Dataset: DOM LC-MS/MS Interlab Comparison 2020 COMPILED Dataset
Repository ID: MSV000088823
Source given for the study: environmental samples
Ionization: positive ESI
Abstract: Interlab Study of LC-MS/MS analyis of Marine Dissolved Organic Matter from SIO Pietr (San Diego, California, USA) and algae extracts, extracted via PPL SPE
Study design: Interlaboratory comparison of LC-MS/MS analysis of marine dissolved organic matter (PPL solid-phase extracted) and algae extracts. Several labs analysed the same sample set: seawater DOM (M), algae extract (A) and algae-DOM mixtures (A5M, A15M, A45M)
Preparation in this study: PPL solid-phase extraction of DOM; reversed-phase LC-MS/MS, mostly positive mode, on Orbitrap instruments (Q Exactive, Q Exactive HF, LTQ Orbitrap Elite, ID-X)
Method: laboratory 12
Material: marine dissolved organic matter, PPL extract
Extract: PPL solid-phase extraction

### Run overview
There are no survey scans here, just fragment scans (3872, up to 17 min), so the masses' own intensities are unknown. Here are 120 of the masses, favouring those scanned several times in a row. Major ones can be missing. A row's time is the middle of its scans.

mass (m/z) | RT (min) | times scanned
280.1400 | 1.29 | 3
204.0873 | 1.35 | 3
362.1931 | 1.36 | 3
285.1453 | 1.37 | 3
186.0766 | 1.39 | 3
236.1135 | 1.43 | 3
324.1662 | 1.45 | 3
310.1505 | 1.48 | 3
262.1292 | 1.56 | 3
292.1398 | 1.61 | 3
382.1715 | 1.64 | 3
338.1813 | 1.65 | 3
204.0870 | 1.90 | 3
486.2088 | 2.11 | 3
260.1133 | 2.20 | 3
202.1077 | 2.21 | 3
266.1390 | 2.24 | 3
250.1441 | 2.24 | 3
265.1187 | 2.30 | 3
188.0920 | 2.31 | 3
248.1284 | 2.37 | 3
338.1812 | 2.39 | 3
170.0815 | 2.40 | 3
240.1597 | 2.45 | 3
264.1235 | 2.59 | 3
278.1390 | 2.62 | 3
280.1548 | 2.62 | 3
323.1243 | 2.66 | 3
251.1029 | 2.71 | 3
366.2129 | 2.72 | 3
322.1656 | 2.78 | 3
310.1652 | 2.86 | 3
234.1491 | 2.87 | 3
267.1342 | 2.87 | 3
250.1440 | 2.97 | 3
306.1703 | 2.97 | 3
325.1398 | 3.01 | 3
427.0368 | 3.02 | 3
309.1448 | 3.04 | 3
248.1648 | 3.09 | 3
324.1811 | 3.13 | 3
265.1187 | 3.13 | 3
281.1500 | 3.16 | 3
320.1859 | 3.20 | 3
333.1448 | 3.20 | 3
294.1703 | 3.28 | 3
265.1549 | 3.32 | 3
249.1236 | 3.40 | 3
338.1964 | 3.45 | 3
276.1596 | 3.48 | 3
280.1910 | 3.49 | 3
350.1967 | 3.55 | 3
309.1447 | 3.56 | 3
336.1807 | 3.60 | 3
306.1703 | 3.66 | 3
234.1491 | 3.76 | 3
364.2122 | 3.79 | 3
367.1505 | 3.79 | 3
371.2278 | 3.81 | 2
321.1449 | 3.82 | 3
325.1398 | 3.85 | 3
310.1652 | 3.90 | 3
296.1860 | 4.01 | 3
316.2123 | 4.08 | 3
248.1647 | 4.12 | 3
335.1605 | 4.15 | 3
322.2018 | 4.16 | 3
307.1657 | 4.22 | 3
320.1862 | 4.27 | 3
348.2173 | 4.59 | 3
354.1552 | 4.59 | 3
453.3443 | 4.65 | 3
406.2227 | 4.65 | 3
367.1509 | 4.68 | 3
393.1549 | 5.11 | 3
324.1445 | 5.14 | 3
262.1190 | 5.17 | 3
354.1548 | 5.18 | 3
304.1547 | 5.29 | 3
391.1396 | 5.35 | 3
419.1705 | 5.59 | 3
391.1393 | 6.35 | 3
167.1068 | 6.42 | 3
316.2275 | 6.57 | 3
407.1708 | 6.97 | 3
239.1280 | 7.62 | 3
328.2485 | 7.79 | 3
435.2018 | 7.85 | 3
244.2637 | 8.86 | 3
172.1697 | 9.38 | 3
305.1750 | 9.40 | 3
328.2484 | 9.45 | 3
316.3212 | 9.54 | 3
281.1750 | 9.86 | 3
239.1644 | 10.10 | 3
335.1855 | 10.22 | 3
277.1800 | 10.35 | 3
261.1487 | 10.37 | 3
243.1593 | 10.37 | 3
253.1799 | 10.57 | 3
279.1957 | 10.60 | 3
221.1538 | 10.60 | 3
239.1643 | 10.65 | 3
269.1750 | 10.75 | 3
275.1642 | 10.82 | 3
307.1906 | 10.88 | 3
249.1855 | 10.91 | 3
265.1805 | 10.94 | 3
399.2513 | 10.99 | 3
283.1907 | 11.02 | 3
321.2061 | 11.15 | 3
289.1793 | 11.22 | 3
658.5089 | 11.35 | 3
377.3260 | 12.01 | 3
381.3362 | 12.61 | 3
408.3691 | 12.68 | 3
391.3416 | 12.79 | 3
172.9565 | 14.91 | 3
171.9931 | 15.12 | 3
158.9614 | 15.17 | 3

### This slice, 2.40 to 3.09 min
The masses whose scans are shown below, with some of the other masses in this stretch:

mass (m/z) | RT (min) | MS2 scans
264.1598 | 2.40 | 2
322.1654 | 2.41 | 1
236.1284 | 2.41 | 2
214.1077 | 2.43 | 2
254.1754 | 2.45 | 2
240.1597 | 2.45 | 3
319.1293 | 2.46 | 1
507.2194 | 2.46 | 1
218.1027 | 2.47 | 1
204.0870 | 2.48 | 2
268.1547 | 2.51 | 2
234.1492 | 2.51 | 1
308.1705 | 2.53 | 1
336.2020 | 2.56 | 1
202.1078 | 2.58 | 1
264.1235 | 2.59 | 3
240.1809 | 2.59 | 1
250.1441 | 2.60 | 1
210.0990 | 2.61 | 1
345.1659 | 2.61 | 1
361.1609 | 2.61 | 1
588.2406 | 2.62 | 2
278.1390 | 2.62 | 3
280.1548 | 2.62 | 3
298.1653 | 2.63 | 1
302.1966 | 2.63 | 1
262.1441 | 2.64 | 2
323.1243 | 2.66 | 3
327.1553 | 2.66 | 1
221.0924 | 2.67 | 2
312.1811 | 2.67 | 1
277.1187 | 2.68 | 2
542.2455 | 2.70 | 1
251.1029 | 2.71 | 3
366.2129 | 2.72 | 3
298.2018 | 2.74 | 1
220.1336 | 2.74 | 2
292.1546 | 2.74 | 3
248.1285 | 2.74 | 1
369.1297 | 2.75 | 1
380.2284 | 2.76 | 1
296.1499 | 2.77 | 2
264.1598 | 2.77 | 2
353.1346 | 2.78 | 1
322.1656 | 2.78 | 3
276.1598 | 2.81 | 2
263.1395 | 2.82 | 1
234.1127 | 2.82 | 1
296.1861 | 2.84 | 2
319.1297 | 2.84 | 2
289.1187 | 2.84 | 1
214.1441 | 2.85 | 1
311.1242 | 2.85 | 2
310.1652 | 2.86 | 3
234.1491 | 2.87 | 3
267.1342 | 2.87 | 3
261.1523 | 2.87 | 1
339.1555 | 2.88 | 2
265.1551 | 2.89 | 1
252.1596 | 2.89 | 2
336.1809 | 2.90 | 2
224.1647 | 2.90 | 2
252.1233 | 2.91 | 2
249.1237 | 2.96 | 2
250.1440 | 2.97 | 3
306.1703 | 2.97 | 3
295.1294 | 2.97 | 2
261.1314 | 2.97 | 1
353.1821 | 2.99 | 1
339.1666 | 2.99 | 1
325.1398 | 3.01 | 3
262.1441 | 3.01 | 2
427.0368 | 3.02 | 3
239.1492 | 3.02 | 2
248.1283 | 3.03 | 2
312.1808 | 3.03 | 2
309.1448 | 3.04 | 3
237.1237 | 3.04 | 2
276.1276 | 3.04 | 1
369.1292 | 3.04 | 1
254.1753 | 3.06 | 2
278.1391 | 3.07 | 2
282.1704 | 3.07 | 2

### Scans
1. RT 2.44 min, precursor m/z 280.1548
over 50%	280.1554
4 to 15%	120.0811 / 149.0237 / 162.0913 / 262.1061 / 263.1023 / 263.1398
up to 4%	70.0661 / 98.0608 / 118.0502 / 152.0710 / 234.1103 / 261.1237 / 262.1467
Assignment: Best ion formula, uncertain: C15H22NO4+. (p = 0.81).
Peaks:
- m/z 70.0661 C4H8N+
- m/z 98.0608 C5H8NO+
- m/z 118.0502 C4H8NO3+
- m/z 120.0811 C8H10N+
- m/z 149.0237 C8H5O3+
- m/z 152.0710 C8H10NO2+
- m/z 162.0913 C10H12NO+
- m/z 280.1554 C15H22NO4+ precursor

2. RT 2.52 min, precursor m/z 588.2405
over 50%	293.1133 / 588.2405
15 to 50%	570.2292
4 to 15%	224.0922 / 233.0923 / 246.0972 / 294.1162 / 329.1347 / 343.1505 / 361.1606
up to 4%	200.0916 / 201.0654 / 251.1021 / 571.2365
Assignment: Tentative formulas, best first: C21H44NNaO14P+, score 0.47; C25H38N3O13+, score 0.22. Neutral losses: H2O to 570.2292.

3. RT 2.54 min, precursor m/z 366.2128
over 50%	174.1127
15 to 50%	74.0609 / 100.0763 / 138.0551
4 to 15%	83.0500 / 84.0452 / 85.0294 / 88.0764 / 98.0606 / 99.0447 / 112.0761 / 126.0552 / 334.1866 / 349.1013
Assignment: Likely formula C16H31NO8 ([M+H]+, ion C16H32NO8+). (p = 0.96).
Peaks:
- m/z 74.0609 C3H8NO+
- m/z 83.0500 C5H7O+
- m/z 84.0452 C4H6NO+
- m/z 85.0294 C4H5O2+
- m/z 88.0764 C4H10NO+
- m/z 98.0606 C5H8NO+
- m/z 99.0447 C5H7O2+
- m/z 100.0763 C5H10NO+
- m/z 112.0761 C6H10NO+
- m/z 126.0552 C6H8NO2+
- m/z 138.0551 C7H8NO2+
- m/z 174.1127 C8H16NO3+
- m/z 334.1866 C15H28NO7+ (loss of CH4O)

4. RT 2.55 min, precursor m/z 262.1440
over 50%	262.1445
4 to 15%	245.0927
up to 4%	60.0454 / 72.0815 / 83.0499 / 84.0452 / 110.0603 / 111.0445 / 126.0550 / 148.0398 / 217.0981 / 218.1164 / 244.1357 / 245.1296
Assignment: Best ion formula, uncertain: C15H20NO3+. (p = 0.82).
Peaks:
- m/z 60.0454 C2H6NO+
- m/z 72.0815 C4H10N+
- m/z 83.0499 C5H7O+
- m/z 84.0452 C4H6NO+
- m/z 110.0603 C6H8NO+
- m/z 111.0445 C6H7O2+
- m/z 126.0550 C6H8NO2+
- m/z 148.0398 C8H6NO2+
- m/z 262.1445 C15H20NO3+ precursor

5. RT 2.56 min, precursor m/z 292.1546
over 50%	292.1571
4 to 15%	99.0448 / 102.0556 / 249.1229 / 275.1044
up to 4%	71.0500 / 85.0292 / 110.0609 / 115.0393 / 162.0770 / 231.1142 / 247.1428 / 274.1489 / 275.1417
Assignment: Likely formula C16H21NO4 ([M+H]+, ion C16H22NO4+). A better scan would help confirm this. (p = 0.75).
Peaks:
- m/z 71.0500 C4H7O+
- m/z 85.0292 C4H5O2+
- m/z 99.0448 C5H7O2+
- m/z 102.0556 C4H8NO2+
- m/z 110.0609 C6H8NO+
- m/z 115.0393 C5H7O3+
- m/z 162.0770 C6H12NO4+
- m/z 292.1571 C16H22NO4+ precursor

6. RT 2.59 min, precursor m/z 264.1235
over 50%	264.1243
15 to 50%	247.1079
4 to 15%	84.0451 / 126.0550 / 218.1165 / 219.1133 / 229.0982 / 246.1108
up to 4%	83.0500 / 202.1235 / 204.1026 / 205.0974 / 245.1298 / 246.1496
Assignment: Likely formula C14H17NO4 ([M+H]+, ion C14H18NO4+).

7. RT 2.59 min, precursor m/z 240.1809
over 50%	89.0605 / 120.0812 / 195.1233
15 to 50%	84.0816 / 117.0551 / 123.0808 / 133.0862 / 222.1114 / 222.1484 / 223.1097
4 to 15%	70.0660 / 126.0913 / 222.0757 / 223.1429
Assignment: Best ion formula, uncertain: C10H26NO5+. (p = 0.69).
Peaks:
- m/z 89.0605 C4H9O2+
- m/z 117.0551 C5H9O3+
- m/z 195.1233 C8H19O5+ (loss of C2H7N)

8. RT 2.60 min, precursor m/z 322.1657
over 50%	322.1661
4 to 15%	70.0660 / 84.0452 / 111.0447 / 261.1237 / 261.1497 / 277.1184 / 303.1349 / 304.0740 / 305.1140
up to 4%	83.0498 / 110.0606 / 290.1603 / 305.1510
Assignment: Likely formula C17H23NO5 ([M+H]+, ion C17H24NO5+). A better scan would help confirm this. (p = 0.73).
Peaks:
- m/z 70.0660 C4H8N+
- m/z 83.0498 C5H7O+
- m/z 84.0452 C4H6NO+
- m/z 110.0606 C6H8NO+
- m/z 111.0447 C6H7O2+
- m/z 261.1497 C16H21O3+ (loss of CH3NO2)
- m/z 322.1661 C17H24NO5+ precursor

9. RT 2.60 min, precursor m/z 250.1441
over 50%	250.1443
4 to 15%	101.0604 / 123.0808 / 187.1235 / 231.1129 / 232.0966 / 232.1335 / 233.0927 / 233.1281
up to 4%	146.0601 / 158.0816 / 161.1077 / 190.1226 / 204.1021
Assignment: Best ion formula, uncertain: C14H20NO3+. (p = 0.88).
Peaks:
- m/z 101.0604 C5H9O2+
- m/z 146.0601 C9H8NO+
- m/z 158.0816 C7H12NO3+ (loss of C7H8)
- m/z 190.1226 C12H16NO+ (loss of C2H4O2)
- m/z 204.1021 C12H14NO2+ (loss of C2H6O)
- m/z 232.1335 C14H18NO2+ (loss of H2O)
- m/z 250.1443 C14H20NO3+ precursor

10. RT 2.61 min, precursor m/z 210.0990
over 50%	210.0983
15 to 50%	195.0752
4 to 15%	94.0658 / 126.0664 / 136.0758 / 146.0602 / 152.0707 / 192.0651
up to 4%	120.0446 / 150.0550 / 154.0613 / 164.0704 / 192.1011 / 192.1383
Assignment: Likely formula C8H11N5O2 ([M+H]+, ion C8H12N5O2+). (p = 0.96).
Peaks:
- m/z 94.0658 C6H8N+
- m/z 126.0664 C5H8N3O+ (loss of C3H4N2O)
- m/z 146.0602 C7H6N4+•
- m/z 154.0613 C6H8N3O2+ (loss of C2H4N2)
- m/z 164.0704 C7H8N4O+•
- m/z 192.0651 C8H8N4O2+•
- m/z 195.0752 C7H9N5O2+•
- m/z 210.0983 C8H12N5O2+ precursor

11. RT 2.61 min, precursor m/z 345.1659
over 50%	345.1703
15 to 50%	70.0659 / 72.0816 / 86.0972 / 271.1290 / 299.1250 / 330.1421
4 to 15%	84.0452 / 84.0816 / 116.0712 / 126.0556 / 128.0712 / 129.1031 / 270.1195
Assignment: Tentative formulas, best first: C15H25N2O7+, score 0.48. Neutral losses: C2H6O to 299.1250. By mass alone: 129.1031 C6H13N2O+, 128.0712 C6H10NO2+, 126.0556 C6H8NO2+, 116.0712 C5H10NO2+, 86.0972 C5H12N+, 84.0816 C5H10N+, 84.0452 C4H6NO+, 72.0816 C4H10N+, 70.0659 C4H8N+. Possible markers: 86.0972 (leucine or isoleucine immonium), 84.0816 (lysine or pipecolate immonium), 84.0452 (glutamate or glutamine fragment).

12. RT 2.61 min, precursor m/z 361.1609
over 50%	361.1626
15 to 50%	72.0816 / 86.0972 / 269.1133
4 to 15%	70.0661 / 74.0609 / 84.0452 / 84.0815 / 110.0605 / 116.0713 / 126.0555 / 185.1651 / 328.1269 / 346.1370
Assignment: Best ion formula, uncertain: C15H25N2O8+. A better scan would help confirm this. (p = 0.76).
Peaks:
- m/z 70.0661 C4H8N+
- m/z 72.0816 C4H10N+
- m/z 74.0609 C3H8NO+
- m/z 84.0452 C4H6NO+
- m/z 84.0815 C5H10N+
- m/z 86.0972 C5H12N+
- m/z 110.0605 C6H8NO+
- m/z 116.0713 C5H10NO2+
- m/z 126.0555 C6H8NO2+
- m/z 185.1651 C10H21N2O+
- m/z 269.1133 C12H17N2O5+ (loss of C3H8O3)
- m/z 328.1269 C14H20N2O7+•
- m/z 346.1370 C14H22N2O8+•
- m/z 361.1626 C15H25N2O8+ precursor

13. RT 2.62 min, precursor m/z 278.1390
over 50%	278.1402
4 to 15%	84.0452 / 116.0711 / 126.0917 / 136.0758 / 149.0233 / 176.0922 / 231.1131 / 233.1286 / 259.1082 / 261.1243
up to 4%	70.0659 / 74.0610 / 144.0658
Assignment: Best ion formula, uncertain: C15H20NO4+. (p = 0.73).
Peaks:
- m/z 70.0659 C4H8N+
- m/z 74.0610 C3H8NO+
- m/z 84.0452 C4H6NO+
- m/z 116.0711 C5H10NO2+
- m/z 126.0917 C7H12NO+
- m/z 136.0758 C8H10NO+
- m/z 144.0658 C6H10NO3+
- m/z 149.0233 C8H5O3+
- m/z 176.0922 C7H14NO4+
- m/z 278.1402 C15H20NO4+ precursor

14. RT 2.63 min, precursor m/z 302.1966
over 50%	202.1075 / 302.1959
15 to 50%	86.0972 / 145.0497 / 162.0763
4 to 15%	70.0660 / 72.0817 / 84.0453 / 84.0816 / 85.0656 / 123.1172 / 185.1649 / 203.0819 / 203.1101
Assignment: Best ion formula, uncertain: C15H28NO5+. (p = 0.61).
Peaks:
- m/z 70.0660 C4H8N+
- m/z 72.0817 C4H10N+
- m/z 84.0453 C4H6NO+
- m/z 84.0816 C5H10N+
- m/z 85.0656 C5H9O+
- m/z 86.0972 C5H12N+
- m/z 123.1172 C9H15+
- m/z 145.0497 C6H9O4+
- m/z 162.0763 C6H12NO4+
- m/z 202.1075 C9H16NO4+
- m/z 302.1959 C15H28NO5+ precursor
Structure candidates for C15H27NO5 [M+H]+, most likely first:
- CC1(C)CC(O)CC(C)(C)N1CCOC(=O)CCC(=O)O, p=20%
- CC1(C)CC(O)CC(C)(C)N1C(CCCC(=O)O)C(=O)O (in silico), p=9%
- CC1(C)CC(O)CC(C)(C)N1CCOC(=O)CCOC=O, p=4%
- something else, p=67%

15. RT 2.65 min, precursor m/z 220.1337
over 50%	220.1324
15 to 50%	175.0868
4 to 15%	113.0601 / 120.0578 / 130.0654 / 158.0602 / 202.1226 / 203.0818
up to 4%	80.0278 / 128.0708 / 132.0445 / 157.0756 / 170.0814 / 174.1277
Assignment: Neutral losses: H2O to 202.1226. By mass alone: 174.1277 C12H16N+, 130.0654 C9H8N+. Possible markers: 130.0654 (indole methylene).

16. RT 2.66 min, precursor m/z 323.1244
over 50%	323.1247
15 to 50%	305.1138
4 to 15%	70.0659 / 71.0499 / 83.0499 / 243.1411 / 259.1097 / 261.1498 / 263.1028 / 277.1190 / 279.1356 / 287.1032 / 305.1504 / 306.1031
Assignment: Best ion formula, uncertain: C15H19N2O6+. (p = 0.88).
Peaks:
- m/z 70.0659 C4H8N+
- m/z 71.0499 C4H7O+
- m/z 83.0499 C5H7O+
- m/z 259.1097 C14H15N2O3+ (loss of CH2O2 + H2O)
- m/z 263.1028 C13H15N2O4+ (loss of C2H4O2)
- m/z 277.1190 C14H17N2O4+ (loss of CH2O2)
- m/z 279.1356 C14H19N2O4+ (loss of CO2)
- m/z 287.1032 C15H15N2O4+ (loss of 2 H2O)
- m/z 305.1138 C15H17N2O5+ (loss of H2O)
- m/z 323.1247 C15H19N2O6+ precursor
Structure candidates for C15H18N2O6 [M+H]+, most likely first:
- Dietziamide B, CC=C1NC(=O)C(C(C2=C(O)C(=CC)NC2=O)C(O)CO)=C1O, p=19%
- something else, p=81%

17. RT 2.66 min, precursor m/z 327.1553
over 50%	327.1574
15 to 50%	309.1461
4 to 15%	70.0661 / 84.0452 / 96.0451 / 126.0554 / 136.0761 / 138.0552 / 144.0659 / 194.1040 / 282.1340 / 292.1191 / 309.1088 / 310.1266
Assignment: Likely formula C15H22N2O6 ([M+H]+, ion C15H23N2O6+). (p = 0.79).
Peaks:
- m/z 70.0661 C4H8N+
- m/z 84.0452 C4H6NO+
- m/z 96.0451 C5H6NO+
- m/z 126.0554 C6H8NO2+
- m/z 136.0761 C8H10NO+
- m/z 138.0552 C7H8NO2+
- m/z 144.0659 C6H10NO3+
- m/z 194.1040 C7H16NO5+
- m/z 282.1340 C14H20NO5+ (loss of CH3NO)
- m/z 292.1191 C15H18NO5+ (loss of H2O + NH3)
- m/z 309.1461 C15H21N2O5+ (loss of H2O)
- m/z 327.1574 C15H23N2O6+ precursor

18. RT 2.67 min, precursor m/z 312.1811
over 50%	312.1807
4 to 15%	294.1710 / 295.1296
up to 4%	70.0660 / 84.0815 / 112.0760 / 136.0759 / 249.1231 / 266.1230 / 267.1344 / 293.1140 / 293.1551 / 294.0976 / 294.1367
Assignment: Best ion formula, uncertain: C16H26NO5+. This ion alone may not settle the call. (p = 0.90).
Peaks:
- m/z 70.0660 C4H8N+
- m/z 84.0815 C5H10N+
- m/z 112.0760 C6H10NO+
- m/z 136.0759 C8H10NO+
- m/z 294.1710 C16H24NO4+ (loss of H2O)
- m/z 312.1807 C16H26NO5+ precursor

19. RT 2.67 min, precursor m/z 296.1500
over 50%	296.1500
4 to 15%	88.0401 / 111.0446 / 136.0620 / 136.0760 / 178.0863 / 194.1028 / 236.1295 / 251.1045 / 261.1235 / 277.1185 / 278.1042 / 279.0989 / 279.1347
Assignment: Best ion formula, uncertain: C15H22NO5+. A better scan would help confirm this. (p = 0.76).
Peaks:
- m/z 88.0401 C3H6NO2+
- m/z 111.0446 C6H7O2+
- m/z 136.0760 C8H10NO+
- m/z 178.0863 C10H12NO2+
- m/z 194.1028 C7H16NO5+
- m/z 236.1295 C13H18NO3+ (loss of C2H4O2)
- m/z 296.1500 C15H22NO5+ precursor

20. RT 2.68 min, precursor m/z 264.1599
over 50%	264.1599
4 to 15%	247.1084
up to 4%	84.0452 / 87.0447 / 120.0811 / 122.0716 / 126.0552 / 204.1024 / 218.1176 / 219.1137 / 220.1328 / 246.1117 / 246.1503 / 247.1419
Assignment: Best ion formula, uncertain: C15H22NO3+. (p = 0.67).
Peaks:
- m/z 84.0452 C4H6NO+
- m/z 87.0447 C4H7O2+
- m/z 120.0811 C8H10N+
- m/z 126.0552 C6H8NO2+
- m/z 204.1024 C12H14NO2+ (loss of C3H8O)
- m/z 218.1176 C13H16NO2+ (loss of C2H6O)
- m/z 220.1328 C13H18NO2+ (loss of C2H4O)
- m/z 246.1503 C15H20NO2+ (loss of H2O)
- m/z 264.1599 C15H22NO3+ precursor

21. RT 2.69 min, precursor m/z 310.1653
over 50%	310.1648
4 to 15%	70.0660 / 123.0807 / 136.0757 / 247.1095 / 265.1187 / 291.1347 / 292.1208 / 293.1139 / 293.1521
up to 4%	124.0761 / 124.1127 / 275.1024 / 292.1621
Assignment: Best ion formula, uncertain: C16H24NO5+. This ion alone may not settle the call. (p = 0.83).
Peaks:
- m/z 70.0660 C4H8N+
- m/z 124.0761 C7H10NO+
- m/z 124.1127 C8H14N+
- m/z 136.0757 C8H10NO+
- m/z 310.1648 C16H24NO5+ precursor

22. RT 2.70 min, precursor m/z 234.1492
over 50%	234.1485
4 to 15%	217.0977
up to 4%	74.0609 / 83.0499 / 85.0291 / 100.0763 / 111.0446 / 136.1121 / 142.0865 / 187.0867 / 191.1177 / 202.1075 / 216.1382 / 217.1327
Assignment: Ion formula C14H20NO2+; adduct and structure open. A better scan would help confirm this. (p = 0.97).
Peaks:
- m/z 74.0609 C3H8NO+
- m/z 83.0499 C5H7O+
- m/z 85.0291 C4H5O2+
- m/z 100.0763 C5H10NO+
- m/z 111.0446 C6H7O2+
- m/z 136.1121 C9H14N+ (loss of C5H6O2)
- m/z 142.0865 C7H12NO2+ (loss of C7H8)
- m/z 216.1382 C14H18NO+ (loss of H2O)
- m/z 234.1485 C14H20NO2+ precursor

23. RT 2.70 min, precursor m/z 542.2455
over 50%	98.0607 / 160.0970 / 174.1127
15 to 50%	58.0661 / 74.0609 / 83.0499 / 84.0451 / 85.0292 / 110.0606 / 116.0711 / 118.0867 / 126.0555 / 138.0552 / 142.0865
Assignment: Likely formula C22H39NO14 ([M+H]+, ion C22H40NO14+). A better scan would help confirm this. (p = 0.87).
Peaks:
- m/z 58.0661 C3H8N+
- m/z 74.0609 C3H8NO+
- m/z 83.0499 C5H7O+
- m/z 84.0451 C4H6NO+
- m/z 85.0292 C4H5O2+
- m/z 98.0607 C5H8NO+
- m/z 110.0606 C6H8NO+
- m/z 116.0711 C5H10NO2+
- m/z 118.0867 C5H12NO2+
- m/z 126.0555 C6H8NO2+
- m/z 138.0552 C7H8NO2+
- m/z 142.0865 C7H12NO2+
- m/z 160.0970 C7H14NO3+
- m/z 174.1127 C8H16NO3+

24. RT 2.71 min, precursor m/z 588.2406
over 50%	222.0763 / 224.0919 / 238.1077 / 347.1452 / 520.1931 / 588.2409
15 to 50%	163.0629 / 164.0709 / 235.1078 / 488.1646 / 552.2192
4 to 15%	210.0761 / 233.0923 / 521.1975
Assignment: Tentative formulas, best first: C25H38N3O13+, score 0.19. Neutral losses: 2 H2O to 552.2192.

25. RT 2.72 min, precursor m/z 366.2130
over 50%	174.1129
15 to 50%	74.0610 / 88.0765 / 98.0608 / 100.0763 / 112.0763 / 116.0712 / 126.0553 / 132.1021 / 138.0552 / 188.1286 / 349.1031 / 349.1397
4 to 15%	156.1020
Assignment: Tentatively COC1C(C)OC(OC2C(C)OC(O)C(O)C2N(C)C)C(OC)C1O or a related isomer (C16H31NO8, [M+H]+). (p = 0.50).
Peaks:
- m/z 74.0610 C3H8NO+
- m/z 88.0765 C4H10NO+
- m/z 98.0608 C5H8NO+
- m/z 100.0763 C5H10NO+
- m/z 112.0763 C6H10NO+
- m/z 116.0712 C5H10NO2+
- m/z 126.0553 C6H8NO2+
- m/z 132.1021 C6H14NO2+
- m/z 138.0552 C7H8NO2+
- m/z 156.1020 C8H14NO2+
- m/z 174.1129 C8H16NO3+
- m/z 188.1286 C9H18NO3+

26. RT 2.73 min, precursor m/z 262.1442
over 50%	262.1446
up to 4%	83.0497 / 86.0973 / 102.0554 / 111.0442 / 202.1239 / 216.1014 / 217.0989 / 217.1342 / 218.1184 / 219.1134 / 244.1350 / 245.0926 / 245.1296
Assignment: Best ion formula, uncertain: C15H20NO3+. (p = 0.83).
Peaks:
- m/z 83.0497 C5H7O+
- m/z 86.0973 C5H12N+
- m/z 102.0554 C4H8NO2+
- m/z 111.0442 C6H7O2+
- m/z 202.1239 C13H16NO+ (loss of C2H4O2)
- m/z 218.1184 C13H16NO2+ (loss of C2H4O)
- m/z 244.1350 C15H18NO2+ (loss of H2O)
- m/z 262.1446 C15H20NO3+ precursor

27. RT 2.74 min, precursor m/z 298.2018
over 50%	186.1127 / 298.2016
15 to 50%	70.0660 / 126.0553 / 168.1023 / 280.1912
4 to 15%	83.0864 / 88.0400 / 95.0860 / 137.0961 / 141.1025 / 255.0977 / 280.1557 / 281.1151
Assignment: Likely formula C16H27NO4 ([M+H]+, ion C16H28NO4+). (p = 0.78).
Peaks:
- m/z 70.0660 C4H8N+
- m/z 83.0864 C6H11+
- m/z 88.0400 C3H6NO2+
- m/z 95.0860 C7H11+
- m/z 126.0553 C6H8NO2+
- m/z 137.0961 C9H13O+
- m/z 168.1023 C9H14NO2+
- m/z 186.1127 C9H16NO3+
- m/z 280.1912 C16H26NO3+ (loss of H2O)
- m/z 298.2016 C16H28NO4+ precursor

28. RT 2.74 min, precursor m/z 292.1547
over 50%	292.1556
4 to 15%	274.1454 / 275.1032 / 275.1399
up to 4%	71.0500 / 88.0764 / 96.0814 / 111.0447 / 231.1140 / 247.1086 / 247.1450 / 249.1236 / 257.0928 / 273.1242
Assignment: Best ion formula, uncertain: C16H22NO4+. (p = 0.88).
Peaks:
- m/z 71.0500 C4H7O+
- m/z 88.0764 C4H10NO+
- m/z 96.0814 C6H10N+
- m/z 111.0447 C6H7O2+
- m/z 274.1454 C16H20NO3+ (loss of H2O)
- m/z 292.1556 C16H22NO4+ precursor

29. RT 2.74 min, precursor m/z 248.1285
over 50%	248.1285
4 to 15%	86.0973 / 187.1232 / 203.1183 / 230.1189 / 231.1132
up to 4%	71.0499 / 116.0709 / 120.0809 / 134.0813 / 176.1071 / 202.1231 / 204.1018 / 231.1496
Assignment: Likely formula C14H17NO3 ([M+H]+, ion C14H18NO3+). (p = 0.82).
Peaks:
- m/z 71.0499 C4H7O+
- m/z 86.0973 C5H12N+
- m/z 116.0709 C5H10NO2+
- m/z 120.0809 C8H10N+
- m/z 134.0813 C5H12NO3+
- m/z 176.1071 C11H14NO+ (loss of C3H4O2)
- m/z 202.1231 C13H16NO+ (loss of CH2O2)
- m/z 204.1018 C12H14NO2+ (loss of C2H4O)
- m/z 230.1189 C14H16NO2+ (loss of H2O)
- m/z 248.1285 C14H18NO3+ precursor

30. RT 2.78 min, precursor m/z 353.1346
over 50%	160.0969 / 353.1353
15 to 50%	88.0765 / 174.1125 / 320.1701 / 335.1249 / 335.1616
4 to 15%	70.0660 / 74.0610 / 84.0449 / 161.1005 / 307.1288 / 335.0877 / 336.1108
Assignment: Ion formula C16H21N2O7+; adduct and structure open. (p = 0.98).
Peaks:
- m/z 70.0660 C4H8N+
- m/z 74.0610 C3H8NO+
- m/z 84.0449 C4H6NO+
- m/z 88.0765 C4H10NO+
- m/z 160.0969 C7H14NO3+
- m/z 174.1125 C8H16NO3+
- m/z 307.1288 C15H19N2O5+ (loss of CH2O2)
- m/z 335.1249 C16H19N2O6+ (loss of H2O)
- m/z 336.1108 C16H18NO7+ (loss of NH3)
- m/z 353.1353 C16H21N2O7+ precursor

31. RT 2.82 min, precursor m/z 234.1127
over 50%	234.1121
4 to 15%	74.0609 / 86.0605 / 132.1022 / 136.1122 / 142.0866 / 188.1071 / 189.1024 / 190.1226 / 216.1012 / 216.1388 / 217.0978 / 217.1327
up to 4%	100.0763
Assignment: Ion formula C13H16NO3+; adduct and structure open. (p = 1.00).
Peaks:
- m/z 74.0609 C3H8NO+
- m/z 86.0605 C4H8NO+
- m/z 100.0763 C5H10NO+
- m/z 136.1122 C9H14N+ (loss of C4H2O3)
- m/z 142.0866 C7H12NO2+ (loss of C6H4O)
- m/z 188.1071 C12H14NO+ (loss of CH2O2)
- m/z 190.1226 C12H16NO+ (loss of CO2)
- m/z 234.1121 C13H16NO3+ precursor

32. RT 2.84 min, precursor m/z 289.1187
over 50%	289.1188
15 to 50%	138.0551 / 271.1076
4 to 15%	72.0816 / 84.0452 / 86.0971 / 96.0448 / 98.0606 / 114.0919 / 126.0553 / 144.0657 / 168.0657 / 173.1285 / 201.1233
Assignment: Best ion formula, uncertain: C15H17N2O4+. (p = 0.76).
Peaks:
- m/z 72.0816 C4H10N+
- m/z 84.0452 C4H6NO+
- m/z 86.0971 C5H12N+
- m/z 96.0448 C5H6NO+
- m/z 98.0606 C5H8NO+
- m/z 114.0919 C6H12NO+
- m/z 126.0553 C6H8NO2+
- m/z 138.0551 C7H8NO2+
- m/z 144.0657 C6H10NO3+
- m/z 168.0657 C8H10NO3+
- m/z 271.1076 C15H15N2O3+ (loss of H2O)
- m/z 289.1188 C15H17N2O4+ precursor

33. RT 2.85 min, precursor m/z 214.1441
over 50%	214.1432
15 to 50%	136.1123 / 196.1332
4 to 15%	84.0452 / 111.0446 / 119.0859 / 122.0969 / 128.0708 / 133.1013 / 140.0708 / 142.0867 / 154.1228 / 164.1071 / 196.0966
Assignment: Ion formula C11H20NO3+; adduct and structure open. (p = 1.00).
Peaks:
- m/z 84.0452 C4H6NO+
- m/z 111.0446 C6H7O2+
- m/z 119.0859 C9H11+
- m/z 122.0969 C8H12N+ (loss of C3H8O3)
- m/z 128.0708 C6H10NO2+ (loss of C5H10O)
- m/z 136.1123 C9H14N+ (loss of C2H6O3)
- m/z 140.0708 C7H10NO2+ (loss of C4H10O)
- m/z 142.0867 C7H12NO2+ (loss of C4H8O)
- m/z 154.1228 C9H16NO+ (loss of C2H4O2)
- m/z 164.1071 C10H14NO+
- m/z 196.1332 C11H18NO2+ (loss of H2O)
- m/z 214.1432 C11H20NO3+ precursor

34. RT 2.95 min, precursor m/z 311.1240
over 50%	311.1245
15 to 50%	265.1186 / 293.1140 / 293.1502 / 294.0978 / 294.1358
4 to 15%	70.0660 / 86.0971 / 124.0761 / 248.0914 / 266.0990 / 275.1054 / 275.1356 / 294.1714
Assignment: Ion formula C14H19N2O6+; adduct and structure open. (p = 0.96).
Peaks:
- m/z 70.0660 C4H8N+
- m/z 86.0971 C5H12N+
- m/z 124.0761 C7H10NO+
- m/z 248.0914 C13H14NO4+ (loss of CH5NO2)
- m/z 265.1186 C13H17N2O4+ (loss of CH2O2)
- m/z 293.1140 C14H17N2O5+ (loss of H2O)
- m/z 294.0978 C14H16NO6+ (loss of NH3)
- m/z 311.1245 C14H19N2O6+ precursor
Structure candidates for C14H18N2O6 [M+H]+, most likely first:
- 3-formyl-tyrosinyl-threonine, CC(O)C(NC(=O)C(N)Cc1ccc(O)c(C=O)c1)C(=O)O, p=18%
- something else, p=82%

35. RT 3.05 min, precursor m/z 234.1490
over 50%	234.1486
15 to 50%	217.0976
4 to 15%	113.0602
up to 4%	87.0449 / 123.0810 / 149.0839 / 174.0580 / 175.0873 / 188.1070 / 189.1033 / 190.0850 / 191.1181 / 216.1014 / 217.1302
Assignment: Best ion formula, uncertain: C14H20NO2+.

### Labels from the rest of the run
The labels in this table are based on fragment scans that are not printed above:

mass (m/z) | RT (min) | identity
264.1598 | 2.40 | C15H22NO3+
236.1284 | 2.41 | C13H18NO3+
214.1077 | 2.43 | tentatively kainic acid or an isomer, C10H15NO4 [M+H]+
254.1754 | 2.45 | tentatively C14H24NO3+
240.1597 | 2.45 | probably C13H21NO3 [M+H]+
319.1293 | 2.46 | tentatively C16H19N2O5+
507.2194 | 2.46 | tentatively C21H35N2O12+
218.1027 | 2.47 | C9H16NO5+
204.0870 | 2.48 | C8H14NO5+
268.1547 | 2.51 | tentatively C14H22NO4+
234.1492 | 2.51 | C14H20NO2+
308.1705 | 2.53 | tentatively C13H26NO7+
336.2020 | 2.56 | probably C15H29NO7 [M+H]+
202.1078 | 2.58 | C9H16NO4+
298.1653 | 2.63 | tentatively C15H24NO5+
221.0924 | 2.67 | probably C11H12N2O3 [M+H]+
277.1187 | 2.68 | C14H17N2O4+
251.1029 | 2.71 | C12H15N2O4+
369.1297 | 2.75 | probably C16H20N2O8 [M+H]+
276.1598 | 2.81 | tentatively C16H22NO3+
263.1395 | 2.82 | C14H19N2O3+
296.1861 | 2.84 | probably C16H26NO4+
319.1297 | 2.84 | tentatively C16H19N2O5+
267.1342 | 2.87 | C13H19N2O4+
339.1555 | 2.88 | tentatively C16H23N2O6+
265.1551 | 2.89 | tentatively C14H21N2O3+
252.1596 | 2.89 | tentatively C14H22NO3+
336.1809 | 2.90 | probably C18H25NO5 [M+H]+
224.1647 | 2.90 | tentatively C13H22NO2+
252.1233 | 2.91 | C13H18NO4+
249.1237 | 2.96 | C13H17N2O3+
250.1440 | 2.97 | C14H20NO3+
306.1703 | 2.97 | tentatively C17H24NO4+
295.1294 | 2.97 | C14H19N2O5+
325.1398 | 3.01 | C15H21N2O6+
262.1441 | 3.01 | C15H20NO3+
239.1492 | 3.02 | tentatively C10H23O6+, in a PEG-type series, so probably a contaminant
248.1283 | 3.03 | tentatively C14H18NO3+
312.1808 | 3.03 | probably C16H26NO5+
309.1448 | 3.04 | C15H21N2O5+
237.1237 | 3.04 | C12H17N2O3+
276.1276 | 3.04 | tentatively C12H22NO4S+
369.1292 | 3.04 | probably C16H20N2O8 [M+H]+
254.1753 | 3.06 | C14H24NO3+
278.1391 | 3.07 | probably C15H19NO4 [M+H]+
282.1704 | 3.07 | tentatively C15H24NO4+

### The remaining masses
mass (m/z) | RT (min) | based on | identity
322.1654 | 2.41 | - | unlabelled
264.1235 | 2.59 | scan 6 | probably C14H17NO4 [M+H]+
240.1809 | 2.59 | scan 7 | tentatively C10H26NO5+, in a PEG-type series, so probably a contaminant
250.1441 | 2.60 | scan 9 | tentatively C14H20NO3+
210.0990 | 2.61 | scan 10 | probably C8H11N5O2 [M+H]+
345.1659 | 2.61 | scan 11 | unlabelled
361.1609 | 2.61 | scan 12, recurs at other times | tentatively C15H25N2O8+ (perhaps background, or a peak's tail)
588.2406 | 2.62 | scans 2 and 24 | unlabelled
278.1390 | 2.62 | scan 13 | tentatively C15H20NO4+
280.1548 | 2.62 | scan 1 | tentatively C15H22NO4+
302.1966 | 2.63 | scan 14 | tentatively C15H28NO5+
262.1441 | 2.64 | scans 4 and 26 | tentatively C15H20NO3+
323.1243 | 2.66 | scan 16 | tentatively C15H19N2O6+
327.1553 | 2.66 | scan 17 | probably C15H22N2O6 [M+H]+
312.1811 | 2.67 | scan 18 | tentatively C16H26NO5+
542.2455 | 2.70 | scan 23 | probably C22H39NO14 [M+H]+
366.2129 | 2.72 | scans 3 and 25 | tentatively COC1C(C)OC(OC2C(C)OC(O)C(O)C2N(C)C)C(OC)C1O or an isomer, C16H31NO8 [M+H]+
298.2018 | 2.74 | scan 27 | probably C16H27NO4 [M+H]+
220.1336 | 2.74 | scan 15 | unlabelled
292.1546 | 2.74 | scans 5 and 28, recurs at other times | probably C16H21NO4 [M+H]+ (perhaps background, or a peak's tail)
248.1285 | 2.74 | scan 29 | probably C14H17NO3 [M+H]+
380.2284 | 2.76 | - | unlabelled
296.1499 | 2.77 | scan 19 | tentatively C15H22NO5+
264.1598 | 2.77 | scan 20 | tentatively C15H22NO3+
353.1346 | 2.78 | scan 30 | C16H21N2O7+
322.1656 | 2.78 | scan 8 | probably C17H23NO5 [M+H]+
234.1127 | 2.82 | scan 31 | C13H16NO3+
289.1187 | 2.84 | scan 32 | tentatively C15H17N2O4+
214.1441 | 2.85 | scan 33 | C11H20NO3+
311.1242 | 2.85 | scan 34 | C14H19N2O6+
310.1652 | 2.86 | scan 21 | tentatively C16H24NO5+
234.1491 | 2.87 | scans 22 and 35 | probably C14H20NO2+
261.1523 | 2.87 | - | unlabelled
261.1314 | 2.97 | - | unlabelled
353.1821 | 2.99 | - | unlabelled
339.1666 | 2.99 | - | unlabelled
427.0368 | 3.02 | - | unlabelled